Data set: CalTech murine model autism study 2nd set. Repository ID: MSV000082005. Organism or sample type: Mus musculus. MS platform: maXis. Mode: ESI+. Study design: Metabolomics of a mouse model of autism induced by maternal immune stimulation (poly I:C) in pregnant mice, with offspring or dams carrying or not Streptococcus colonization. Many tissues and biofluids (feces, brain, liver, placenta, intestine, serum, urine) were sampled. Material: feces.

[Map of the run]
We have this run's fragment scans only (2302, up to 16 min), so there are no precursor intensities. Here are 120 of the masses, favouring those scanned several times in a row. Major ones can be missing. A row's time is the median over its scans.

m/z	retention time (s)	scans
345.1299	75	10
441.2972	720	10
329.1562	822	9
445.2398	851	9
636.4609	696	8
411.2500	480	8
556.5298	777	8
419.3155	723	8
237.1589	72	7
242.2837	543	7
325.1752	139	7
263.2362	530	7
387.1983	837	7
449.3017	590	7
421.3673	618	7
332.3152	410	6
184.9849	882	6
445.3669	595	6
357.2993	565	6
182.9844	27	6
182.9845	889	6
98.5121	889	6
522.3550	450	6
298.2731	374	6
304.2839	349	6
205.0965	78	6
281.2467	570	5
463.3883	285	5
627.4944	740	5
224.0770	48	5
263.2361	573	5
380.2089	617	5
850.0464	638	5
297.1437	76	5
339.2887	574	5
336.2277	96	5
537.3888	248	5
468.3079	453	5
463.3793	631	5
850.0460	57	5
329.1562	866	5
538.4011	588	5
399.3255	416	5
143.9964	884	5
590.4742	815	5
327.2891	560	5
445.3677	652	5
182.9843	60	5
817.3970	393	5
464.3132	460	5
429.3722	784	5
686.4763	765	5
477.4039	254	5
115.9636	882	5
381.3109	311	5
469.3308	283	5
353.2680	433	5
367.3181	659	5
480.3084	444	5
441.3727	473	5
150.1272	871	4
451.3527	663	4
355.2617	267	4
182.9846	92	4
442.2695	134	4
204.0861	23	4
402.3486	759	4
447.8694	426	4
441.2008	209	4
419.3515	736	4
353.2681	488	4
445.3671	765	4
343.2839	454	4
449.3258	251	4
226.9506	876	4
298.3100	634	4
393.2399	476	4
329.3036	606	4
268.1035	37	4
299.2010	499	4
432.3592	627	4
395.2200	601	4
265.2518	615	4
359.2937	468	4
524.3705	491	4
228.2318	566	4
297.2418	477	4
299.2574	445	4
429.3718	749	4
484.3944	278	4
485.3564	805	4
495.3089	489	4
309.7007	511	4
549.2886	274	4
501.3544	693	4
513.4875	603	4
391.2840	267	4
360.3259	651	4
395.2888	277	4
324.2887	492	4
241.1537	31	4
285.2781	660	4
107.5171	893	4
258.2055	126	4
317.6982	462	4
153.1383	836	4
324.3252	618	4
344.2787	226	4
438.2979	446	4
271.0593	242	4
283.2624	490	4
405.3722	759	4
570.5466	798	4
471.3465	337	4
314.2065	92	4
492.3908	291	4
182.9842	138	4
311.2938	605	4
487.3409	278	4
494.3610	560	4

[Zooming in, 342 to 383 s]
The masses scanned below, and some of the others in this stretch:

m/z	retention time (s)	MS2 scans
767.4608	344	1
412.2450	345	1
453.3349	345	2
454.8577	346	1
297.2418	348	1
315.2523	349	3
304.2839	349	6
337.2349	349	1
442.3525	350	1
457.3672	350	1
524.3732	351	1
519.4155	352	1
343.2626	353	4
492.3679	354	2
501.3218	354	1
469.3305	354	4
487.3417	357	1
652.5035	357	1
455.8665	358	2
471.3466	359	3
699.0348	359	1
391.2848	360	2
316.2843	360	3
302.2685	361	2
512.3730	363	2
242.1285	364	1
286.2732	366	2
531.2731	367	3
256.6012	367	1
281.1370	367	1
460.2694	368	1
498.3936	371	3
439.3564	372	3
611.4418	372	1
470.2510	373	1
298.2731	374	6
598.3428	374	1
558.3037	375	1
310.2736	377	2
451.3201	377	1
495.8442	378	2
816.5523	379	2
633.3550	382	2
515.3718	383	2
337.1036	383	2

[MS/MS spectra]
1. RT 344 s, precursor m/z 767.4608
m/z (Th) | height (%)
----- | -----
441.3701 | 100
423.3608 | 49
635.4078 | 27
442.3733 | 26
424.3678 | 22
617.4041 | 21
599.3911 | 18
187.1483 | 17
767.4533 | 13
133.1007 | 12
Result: Tentatively Soyasaponin IV, CC1(C)CC(O)C2(C)CCC3(C)C(=CCC4C5(C)CCC(OC6OC(C(=O)O)C(O)C(O)C6OC6OCC(O)C(O)C6O)C(C)(CO)C5CCC43C)C2C1 or a related isomer (C41H66O13, [M+H]+). (p = 0.54).
Chance of each structure for C41H66O13 [M+H]+:
Soyasaponin IV, CC1(C)CC(O)C2(C)CCC3(C)C(=CCC4C5(C)CCC(OC6OC(C(=O)O)C(O)C(O)C6OC6OCC(O)C(O)C6O)C(C)(CO)C5CCC43C)C2C1 16%
something else 84%
Peaks:
m/z 133.1007 C10H13+
m/z 187.1483 C14H19+
m/z 423.3608 C30H47O+
m/z 424.3678 C30H48O+•
m/z 441.3701 C30H49O2+
m/z 599.3911 C36H55O7+
m/z 635.4078 C36H59O9+
m/z 767.4533 precursor

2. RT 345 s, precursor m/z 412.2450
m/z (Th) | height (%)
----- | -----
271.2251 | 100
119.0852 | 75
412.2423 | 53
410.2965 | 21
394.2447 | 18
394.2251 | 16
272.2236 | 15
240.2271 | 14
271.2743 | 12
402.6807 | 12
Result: LPE 13:0, C18H38NO7P, [M+H]+; lysophosphatidylethanolamine by its class-specific fragments.
Peaks:
m/z 119.0852 C9H11+
m/z 271.2251 C16H31O3+
m/z 412.2423 precursor

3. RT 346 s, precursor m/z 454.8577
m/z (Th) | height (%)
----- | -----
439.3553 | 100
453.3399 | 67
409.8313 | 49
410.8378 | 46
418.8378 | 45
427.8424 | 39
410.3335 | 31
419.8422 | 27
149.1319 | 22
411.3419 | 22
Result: Losses from the precursor: HCN to 427.8424. Small ions: 149.1319 C11H17+. No confident formula. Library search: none.

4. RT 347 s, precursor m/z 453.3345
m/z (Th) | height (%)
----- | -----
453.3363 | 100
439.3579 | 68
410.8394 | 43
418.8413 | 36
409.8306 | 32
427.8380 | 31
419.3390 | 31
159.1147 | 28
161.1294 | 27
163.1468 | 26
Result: Tentative composition C30H45O3+. This scan alone may not settle the call.

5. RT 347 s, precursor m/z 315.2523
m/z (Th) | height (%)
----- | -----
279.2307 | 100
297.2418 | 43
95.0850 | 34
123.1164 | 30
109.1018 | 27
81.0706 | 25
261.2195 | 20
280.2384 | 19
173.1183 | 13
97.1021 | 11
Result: Ion formula C18H35O4+; adduct and structure open. (p = 1.00).
Peaks:
m/z 81.0706 C6H9+
m/z 95.0850 C7H11+
m/z 109.1018 C8H13+
m/z 123.1164 C9H15+
m/z 261.2195 C18H29O+ (3 H2O lost)
m/z 279.2307 C18H31O2+ (2 H2O lost)
m/z 297.2418 C18H33O3+ (H2O lost)

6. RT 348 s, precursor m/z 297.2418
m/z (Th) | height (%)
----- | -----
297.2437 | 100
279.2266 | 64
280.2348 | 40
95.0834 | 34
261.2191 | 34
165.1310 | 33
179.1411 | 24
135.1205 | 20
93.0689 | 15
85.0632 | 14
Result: Ion formula C18H33O3+; adduct and structure open. Some main peaks are unassigned, so the spectrum may be mixed.

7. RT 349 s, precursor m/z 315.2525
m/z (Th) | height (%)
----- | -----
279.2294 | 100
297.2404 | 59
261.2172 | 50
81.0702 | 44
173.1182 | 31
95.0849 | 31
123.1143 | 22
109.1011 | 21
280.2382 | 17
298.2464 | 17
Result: Ion formula C18H35O4+; adduct and structure open. (p = 1.00).
Peaks:
m/z 81.0702 C6H9+
m/z 95.0849 C7H11+
m/z 109.1011 C8H13+
m/z 279.2294 C18H31O2+ (2 H2O lost)
m/z 297.2404 C18H33O3+ (H2O lost)

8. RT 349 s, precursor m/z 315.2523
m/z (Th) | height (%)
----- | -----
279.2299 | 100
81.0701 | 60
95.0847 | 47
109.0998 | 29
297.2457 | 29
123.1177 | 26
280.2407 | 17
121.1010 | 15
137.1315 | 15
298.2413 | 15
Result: Ion formula C18H35O4+; adduct and structure open. (p = 1.00).
Peaks:
m/z 81.0701 C6H9+
m/z 95.0847 C7H11+
m/z 109.0998 C8H13+
m/z 121.1010 C9H13+
m/z 137.1315 C10H17+
m/z 279.2299 C18H31O2+ (2 H2O lost)

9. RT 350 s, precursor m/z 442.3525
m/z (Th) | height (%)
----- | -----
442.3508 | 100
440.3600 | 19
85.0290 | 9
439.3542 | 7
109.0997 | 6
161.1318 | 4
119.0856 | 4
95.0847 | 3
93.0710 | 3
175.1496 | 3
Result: Ion formula C25H48NO5+; adduct and structure open. This scan alone may not settle the call.

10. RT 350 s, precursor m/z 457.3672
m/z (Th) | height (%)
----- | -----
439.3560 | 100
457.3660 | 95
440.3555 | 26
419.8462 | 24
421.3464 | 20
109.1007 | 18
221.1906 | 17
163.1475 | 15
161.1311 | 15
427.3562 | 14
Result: Ion formula C30H49O3+; adduct and structure open. (p = 1.00).
Peaks:
m/z 109.1007 C8H13+
m/z 161.1311 C12H17+
m/z 163.1475 C12H19+
m/z 221.1906 C15H25O+
m/z 421.3464 C30H45O+ (2 H2O lost)
m/z 427.3562 C29H47O2+ (CH2O lost)
m/z 439.3560 C30H47O2+ (H2O lost)
m/z 457.3660 precursor

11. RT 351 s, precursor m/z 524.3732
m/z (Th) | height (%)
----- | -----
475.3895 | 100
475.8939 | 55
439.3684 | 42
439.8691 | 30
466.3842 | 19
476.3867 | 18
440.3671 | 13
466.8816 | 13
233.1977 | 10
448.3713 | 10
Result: Tentative composition C31H51NNaO4+. This ion alone may not settle the call. Some main peaks are unassigned, so the spectrum may be mixed.

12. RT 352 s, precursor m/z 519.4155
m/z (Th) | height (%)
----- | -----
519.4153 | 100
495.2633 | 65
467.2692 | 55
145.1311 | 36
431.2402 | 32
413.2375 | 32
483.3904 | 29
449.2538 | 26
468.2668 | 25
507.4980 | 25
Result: Ion formula C31H55N2O4+; adduct and structure open. This scan alone may not settle the call. Some main peaks are unassigned, so the spectrum may be mixed.

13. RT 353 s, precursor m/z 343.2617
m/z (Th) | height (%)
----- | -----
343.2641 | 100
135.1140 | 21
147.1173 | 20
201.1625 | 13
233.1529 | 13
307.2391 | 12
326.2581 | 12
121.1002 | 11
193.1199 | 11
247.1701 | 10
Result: Tentative composition C23H35O2+.

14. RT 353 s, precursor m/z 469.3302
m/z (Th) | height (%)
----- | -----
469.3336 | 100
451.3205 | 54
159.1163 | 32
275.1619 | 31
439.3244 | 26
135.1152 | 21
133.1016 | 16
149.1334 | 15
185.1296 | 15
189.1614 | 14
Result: Ion formula C30H45O4+; adduct and structure open. (p = 1.00).
Peaks:
m/z 133.1016 C10H13+
m/z 135.1152 C10H15+
m/z 159.1163 C12H15+
m/z 275.1619 C17H23O3+
m/z 451.3205 C30H43O3+ (H2O lost)
m/z 469.3336 precursor

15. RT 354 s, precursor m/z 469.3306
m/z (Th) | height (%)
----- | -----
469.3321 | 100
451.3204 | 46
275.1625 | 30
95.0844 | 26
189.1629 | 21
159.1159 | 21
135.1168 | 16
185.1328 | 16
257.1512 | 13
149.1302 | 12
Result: Ion formula C30H45O4+; adduct and structure open. (p = 1.00).
Peaks:
m/z 95.0844 C7H11+
m/z 135.1168 C10H15+
m/z 159.1159 C12H15+
m/z 185.1328 C14H17+
m/z 189.1629 C14H21+
m/z 257.1512 C17H21O2+
m/z 275.1625 C17H23O3+
m/z 451.3204 C30H43O3+ (H2O lost)
m/z 469.3321 precursor

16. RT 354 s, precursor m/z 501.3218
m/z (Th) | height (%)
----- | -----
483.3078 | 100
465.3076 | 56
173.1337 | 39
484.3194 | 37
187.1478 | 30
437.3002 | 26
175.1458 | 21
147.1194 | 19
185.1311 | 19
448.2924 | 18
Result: Ion formula C30H45O6+; adduct and structure open.

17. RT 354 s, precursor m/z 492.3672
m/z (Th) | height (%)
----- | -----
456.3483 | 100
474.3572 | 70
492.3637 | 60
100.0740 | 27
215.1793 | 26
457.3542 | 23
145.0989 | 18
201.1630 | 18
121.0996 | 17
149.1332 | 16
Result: Tentative composition C29H50NO5+. (p = 0.87).
Peaks:
m/z 121.0996 C9H13+
m/z 201.1630 C15H21+
m/z 215.1793 C16H23+
m/z 456.3483 C29H46NO3+ (2 H2O lost)
m/z 474.3572 C29H48NO4+ (H2O lost)
m/z 492.3637 precursor

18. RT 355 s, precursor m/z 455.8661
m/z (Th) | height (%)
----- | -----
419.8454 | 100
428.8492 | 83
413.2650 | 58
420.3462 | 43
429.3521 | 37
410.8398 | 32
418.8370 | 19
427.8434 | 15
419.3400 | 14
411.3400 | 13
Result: No confident formula. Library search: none.

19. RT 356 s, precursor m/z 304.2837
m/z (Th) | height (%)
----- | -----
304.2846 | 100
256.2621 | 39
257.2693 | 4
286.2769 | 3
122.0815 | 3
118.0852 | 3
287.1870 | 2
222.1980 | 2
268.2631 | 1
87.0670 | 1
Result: Tentatively N,N-bis(2-hydroxyethyl)tridecan-1-amine oxide, CCCCCCCCCCCCC[N+]([O-])(CCO)CCO or a related isomer (C17H37NO3, [M+H]+). (p = 0.52). Class: Organonitrogen compounds.
Chance of each structure for C17H37NO3 [M+H]+:
N,N-bis(2-hydroxyethyl)tridecan-1-amine oxide, CCCCCCCCCCCCC[N+]([O-])(CCO)CCO 38%
something else 62%
Peaks:
m/z 118.0852 C5H12NO2+
m/z 122.0815 C4H12NO3+
m/z 256.2621 C16H34NO+ (CH4O2 lost)
m/z 304.2846 precursor

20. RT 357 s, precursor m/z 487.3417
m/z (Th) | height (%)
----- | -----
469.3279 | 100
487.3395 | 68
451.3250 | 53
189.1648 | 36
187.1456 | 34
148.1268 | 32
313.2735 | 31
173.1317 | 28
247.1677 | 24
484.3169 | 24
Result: Ion formula C30H47O5+; adduct and structure open.

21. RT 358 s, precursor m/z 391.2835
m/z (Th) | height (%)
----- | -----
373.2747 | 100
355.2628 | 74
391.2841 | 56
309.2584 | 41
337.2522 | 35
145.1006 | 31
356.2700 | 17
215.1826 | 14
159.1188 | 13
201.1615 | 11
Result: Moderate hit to 12-Ketolithocholic acid, CC(CCC(=O)O)C1CCC2C3CCC4CC(O)CCC4(C)C3CC(=O)C12C; C24H38O4 as [M+H]+. The formula is firmer than the structure. Compound class: Lipids and lipid-like molecules > Steroids and steroid derivatives.
Peaks:
m/z 145.1006 C11H13+
m/z 201.1615 C15H21+
m/z 309.2584 C23H33+
m/z 337.2522 C24H33O+ (3 H2O lost)
m/z 355.2628 C24H35O2+ (2 H2O lost)
m/z 356.2700 C24H36O2+•
m/z 373.2747 C24H37O3+ (H2O lost)
m/z 391.2841 precursor

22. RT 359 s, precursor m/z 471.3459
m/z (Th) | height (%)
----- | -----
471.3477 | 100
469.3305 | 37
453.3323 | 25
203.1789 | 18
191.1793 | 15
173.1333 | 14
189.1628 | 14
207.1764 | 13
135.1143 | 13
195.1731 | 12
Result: Ion C30H47O4+, likely [M+H]+ of C30H46O4; structure open.

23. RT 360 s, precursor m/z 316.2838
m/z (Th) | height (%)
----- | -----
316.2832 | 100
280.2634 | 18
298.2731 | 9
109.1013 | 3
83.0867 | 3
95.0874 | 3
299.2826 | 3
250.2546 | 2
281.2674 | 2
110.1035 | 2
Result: Tentative composition C18H38NO3+. (p = 0.83).
Peaks:
m/z 109.1013 C8H13+
m/z 280.2634 C18H34NO+ (2 H2O lost)
m/z 298.2731 C18H36NO2+ (H2O lost)
m/z 316.2832 precursor

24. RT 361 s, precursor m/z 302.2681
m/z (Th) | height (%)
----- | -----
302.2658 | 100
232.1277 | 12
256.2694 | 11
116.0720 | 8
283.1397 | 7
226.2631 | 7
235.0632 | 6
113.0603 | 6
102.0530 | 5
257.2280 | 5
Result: Ion formula C17H36NO3+; adduct and structure open. This scan alone may not settle the call.

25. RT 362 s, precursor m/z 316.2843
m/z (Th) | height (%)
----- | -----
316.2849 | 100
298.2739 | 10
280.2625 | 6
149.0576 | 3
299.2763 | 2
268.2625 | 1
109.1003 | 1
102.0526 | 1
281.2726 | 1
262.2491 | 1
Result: Ion formula C18H38NO3+; adduct and structure open. (p = 0.97).
Chance of each structure for C18H37NO3 [M+H]+:
Prosopine, CC(O)CCCCCCCCCCC1CCC(O)C(CO)N1 14%
something else 86%
Peaks:
m/z 109.1003 C8H13+
m/z 268.2625 C17H34NO+ (CH4O2 lost)
m/z 280.2625 C18H34NO+ (2 H2O lost)
m/z 298.2739 C18H36NO2+ (H2O lost)
m/z 316.2849 precursor

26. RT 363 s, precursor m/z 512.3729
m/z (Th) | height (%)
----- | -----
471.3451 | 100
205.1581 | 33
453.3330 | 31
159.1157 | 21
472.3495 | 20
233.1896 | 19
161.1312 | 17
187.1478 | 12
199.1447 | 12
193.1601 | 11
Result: Tentative composition C32H50NO4+. This ion alone may not settle the call. (p = 0.71).
Peaks:
m/z 159.1157 C12H15+
m/z 161.1312 C12H17+
m/z 187.1478 C14H19+
m/z 205.1581 C14H21O+
m/z 233.1896 C16H25O+
m/z 453.3330 C30H45O3+ (C2H5NO lost)
m/z 471.3451 C30H47O4+ (C2H3N lost)

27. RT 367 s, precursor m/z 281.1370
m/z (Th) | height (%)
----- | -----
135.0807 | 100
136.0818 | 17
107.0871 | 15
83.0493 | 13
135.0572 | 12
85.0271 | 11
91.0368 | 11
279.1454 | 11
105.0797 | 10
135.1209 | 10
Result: Ion formula C15H21O5+; adduct and structure open. This scan alone may not settle the call. (p = 0.95).
Chance of each structure for C15H22O6 [M+H-H2O]+:
Cc1ccc(C2OC(CO)C(O)C(C(O)CO)O2)cc1C 8%
Cc1ccc(C2OCC(O)C(C(O)C(O)CO)O2)cc1C 4%
something else 88%
Peaks:
m/z 83.0493 C5H7O+
m/z 85.0271 C4H5O2+
m/z 135.0807 C9H11O+

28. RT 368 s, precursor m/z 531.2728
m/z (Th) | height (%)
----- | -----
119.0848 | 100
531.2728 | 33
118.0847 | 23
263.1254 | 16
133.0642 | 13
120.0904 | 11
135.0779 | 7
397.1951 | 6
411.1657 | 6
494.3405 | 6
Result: Small ions: 119.0848 C9H11+, 118.0847 C5H12NO2+. No confident formula. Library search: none.

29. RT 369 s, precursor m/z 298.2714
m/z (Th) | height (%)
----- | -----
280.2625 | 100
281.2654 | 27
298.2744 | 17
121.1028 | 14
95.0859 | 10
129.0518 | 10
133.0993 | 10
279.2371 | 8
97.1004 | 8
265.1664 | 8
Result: Small ions: 97.1004 C7H13+, 95.0859 C7H11+. No confident formula. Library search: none.

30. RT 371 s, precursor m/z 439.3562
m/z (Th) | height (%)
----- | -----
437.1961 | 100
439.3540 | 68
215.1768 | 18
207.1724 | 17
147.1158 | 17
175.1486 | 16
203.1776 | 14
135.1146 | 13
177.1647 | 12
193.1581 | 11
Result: Tentative composition C30H47O2+.

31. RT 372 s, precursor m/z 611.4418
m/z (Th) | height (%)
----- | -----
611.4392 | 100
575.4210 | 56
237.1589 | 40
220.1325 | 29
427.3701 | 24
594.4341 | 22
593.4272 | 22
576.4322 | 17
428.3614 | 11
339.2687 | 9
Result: Tentative composition C37H59N2O5+. (p = 0.83).
Peaks:
m/z 220.1325 C13H18NO2+
m/z 237.1589 C13H21N2O2+
m/z 339.2687 C24H35O+
m/z 575.4210 C37H55N2O3+ (2 H2O lost)
m/z 593.4272 C37H57N2O4+ (H2O lost)
m/z 594.4341 C37H58N2O4+•
m/z 611.4392 precursor

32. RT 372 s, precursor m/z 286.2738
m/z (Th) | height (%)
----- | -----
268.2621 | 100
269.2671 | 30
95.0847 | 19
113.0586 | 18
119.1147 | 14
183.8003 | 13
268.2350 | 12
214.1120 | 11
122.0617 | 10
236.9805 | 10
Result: Ion C17H36NO2+, likely [M+H]+ of C17H35NO2; structure open. (p = 0.82).
Peaks:
m/z 95.0847 C7H11+
m/z 113.0586 C6H9O2+
m/z 268.2621 C17H34NO+ (H2O lost)

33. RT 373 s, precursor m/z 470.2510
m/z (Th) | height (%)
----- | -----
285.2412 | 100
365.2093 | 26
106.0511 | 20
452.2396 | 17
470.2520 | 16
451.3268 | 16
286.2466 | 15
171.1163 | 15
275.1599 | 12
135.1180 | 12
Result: Probably LPS 14:0, C20H40NO9P, as [M+H]+. (p = 0.76).
Peaks:
m/z 171.1163 C13H15+
m/z 285.2412 C17H33O3+
m/z 365.2093 C17H34O6P+
m/z 452.2396 C20H39NO8P+ (H2O lost)
m/z 470.2520 precursor

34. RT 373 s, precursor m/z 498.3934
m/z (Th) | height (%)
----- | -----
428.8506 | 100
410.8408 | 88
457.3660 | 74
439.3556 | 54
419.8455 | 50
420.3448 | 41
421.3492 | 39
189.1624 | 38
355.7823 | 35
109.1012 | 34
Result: Tentative composition C32H52NO3+. This ion alone may not settle the call.

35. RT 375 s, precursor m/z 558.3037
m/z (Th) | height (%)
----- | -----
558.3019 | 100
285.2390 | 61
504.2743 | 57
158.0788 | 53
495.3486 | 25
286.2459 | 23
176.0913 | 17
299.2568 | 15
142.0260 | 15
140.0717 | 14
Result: No confident formula. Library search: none.

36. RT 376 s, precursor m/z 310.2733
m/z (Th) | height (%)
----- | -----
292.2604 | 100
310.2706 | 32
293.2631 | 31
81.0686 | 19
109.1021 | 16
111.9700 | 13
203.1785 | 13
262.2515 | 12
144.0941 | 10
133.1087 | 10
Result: Tentative composition C19H36NO2+. (p = 0.83).
Peaks:
m/z 81.0686 C6H9+
m/z 262.2515 C18H32N+ (CH4O2 lost)
m/z 292.2604 C19H34NO+ (H2O lost)
m/z 310.2706 precursor

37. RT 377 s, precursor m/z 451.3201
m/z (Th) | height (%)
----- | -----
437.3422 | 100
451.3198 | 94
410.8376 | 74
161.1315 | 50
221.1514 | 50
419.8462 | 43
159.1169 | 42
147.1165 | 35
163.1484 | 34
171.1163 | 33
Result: Tentative composition C30H43O3+.

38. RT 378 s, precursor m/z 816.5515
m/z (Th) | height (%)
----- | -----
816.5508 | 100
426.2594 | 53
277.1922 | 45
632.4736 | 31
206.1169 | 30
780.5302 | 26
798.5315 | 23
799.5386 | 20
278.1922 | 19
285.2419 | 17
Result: Losses from the precursor: 2 H2O to 780.5302. No confident formula. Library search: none.

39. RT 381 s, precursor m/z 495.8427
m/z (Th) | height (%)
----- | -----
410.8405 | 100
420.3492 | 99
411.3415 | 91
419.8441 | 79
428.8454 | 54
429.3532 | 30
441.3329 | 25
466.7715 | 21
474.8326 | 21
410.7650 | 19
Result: No confident formula. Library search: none.

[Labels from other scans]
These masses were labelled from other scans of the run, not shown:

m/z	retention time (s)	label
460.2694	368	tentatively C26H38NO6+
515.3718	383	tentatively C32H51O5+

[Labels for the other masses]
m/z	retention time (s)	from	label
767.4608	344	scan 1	tentatively Soyasaponin IV or an isomer, C41H66O13 [M+H]+
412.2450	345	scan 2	LPE 13:0, C18H38NO7P [M+H]+
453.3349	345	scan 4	tentatively C30H45O3+
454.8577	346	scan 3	unlabelled
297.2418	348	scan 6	probably C18H33O3+ (the spectrum may be mixed)
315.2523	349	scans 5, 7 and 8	C18H35O4+
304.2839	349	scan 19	tentatively N,N-bis(2-hydroxyethyl)tridecan-1-amine oxide or an isomer, C17H37NO3 [M+H]+, usually a lab contaminant
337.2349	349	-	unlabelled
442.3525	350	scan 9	probably C25H48NO5+
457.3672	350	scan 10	C30H49O3+
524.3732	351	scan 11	tentatively C31H51NNaO4+ (the spectrum may be mixed)
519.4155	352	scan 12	probably C31H55N2O4+ (the spectrum may be mixed)
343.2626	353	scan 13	tentatively C23H35O2+
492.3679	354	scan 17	tentatively C29H50NO5+
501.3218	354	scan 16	probably C30H45O6+
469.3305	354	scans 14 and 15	C30H45O4+
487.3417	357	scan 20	probably C30H47O5+
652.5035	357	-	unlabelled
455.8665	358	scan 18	unlabelled
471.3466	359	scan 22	probably C30H46O4 [M+H]+
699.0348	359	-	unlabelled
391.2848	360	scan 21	tentatively 12-Ketolithocholic acid or an isomer, C24H38O4 [M+H]+
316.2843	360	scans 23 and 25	tentatively C18H38NO3+
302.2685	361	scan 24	probably C17H36NO3+
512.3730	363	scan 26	tentatively C32H50NO4+
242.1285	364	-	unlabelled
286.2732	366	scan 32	probably C17H35NO2 [M+H]+
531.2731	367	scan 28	unlabelled
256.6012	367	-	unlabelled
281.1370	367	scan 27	probably C15H21O5+
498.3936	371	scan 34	tentatively C32H52NO3+
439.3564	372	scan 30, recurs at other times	tentatively C30H47O2+ (perhaps background, or a peak's tail)
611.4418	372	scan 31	tentatively C37H59N2O5+
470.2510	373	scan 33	likely LPS 14:0, C20H40NO9P [M+H]+
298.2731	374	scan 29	unlabelled
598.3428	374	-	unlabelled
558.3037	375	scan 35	unlabelled
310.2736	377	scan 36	tentatively C19H36NO2+
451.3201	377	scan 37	tentatively C30H43O3+
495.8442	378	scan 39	unlabelled
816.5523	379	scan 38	unlabelled
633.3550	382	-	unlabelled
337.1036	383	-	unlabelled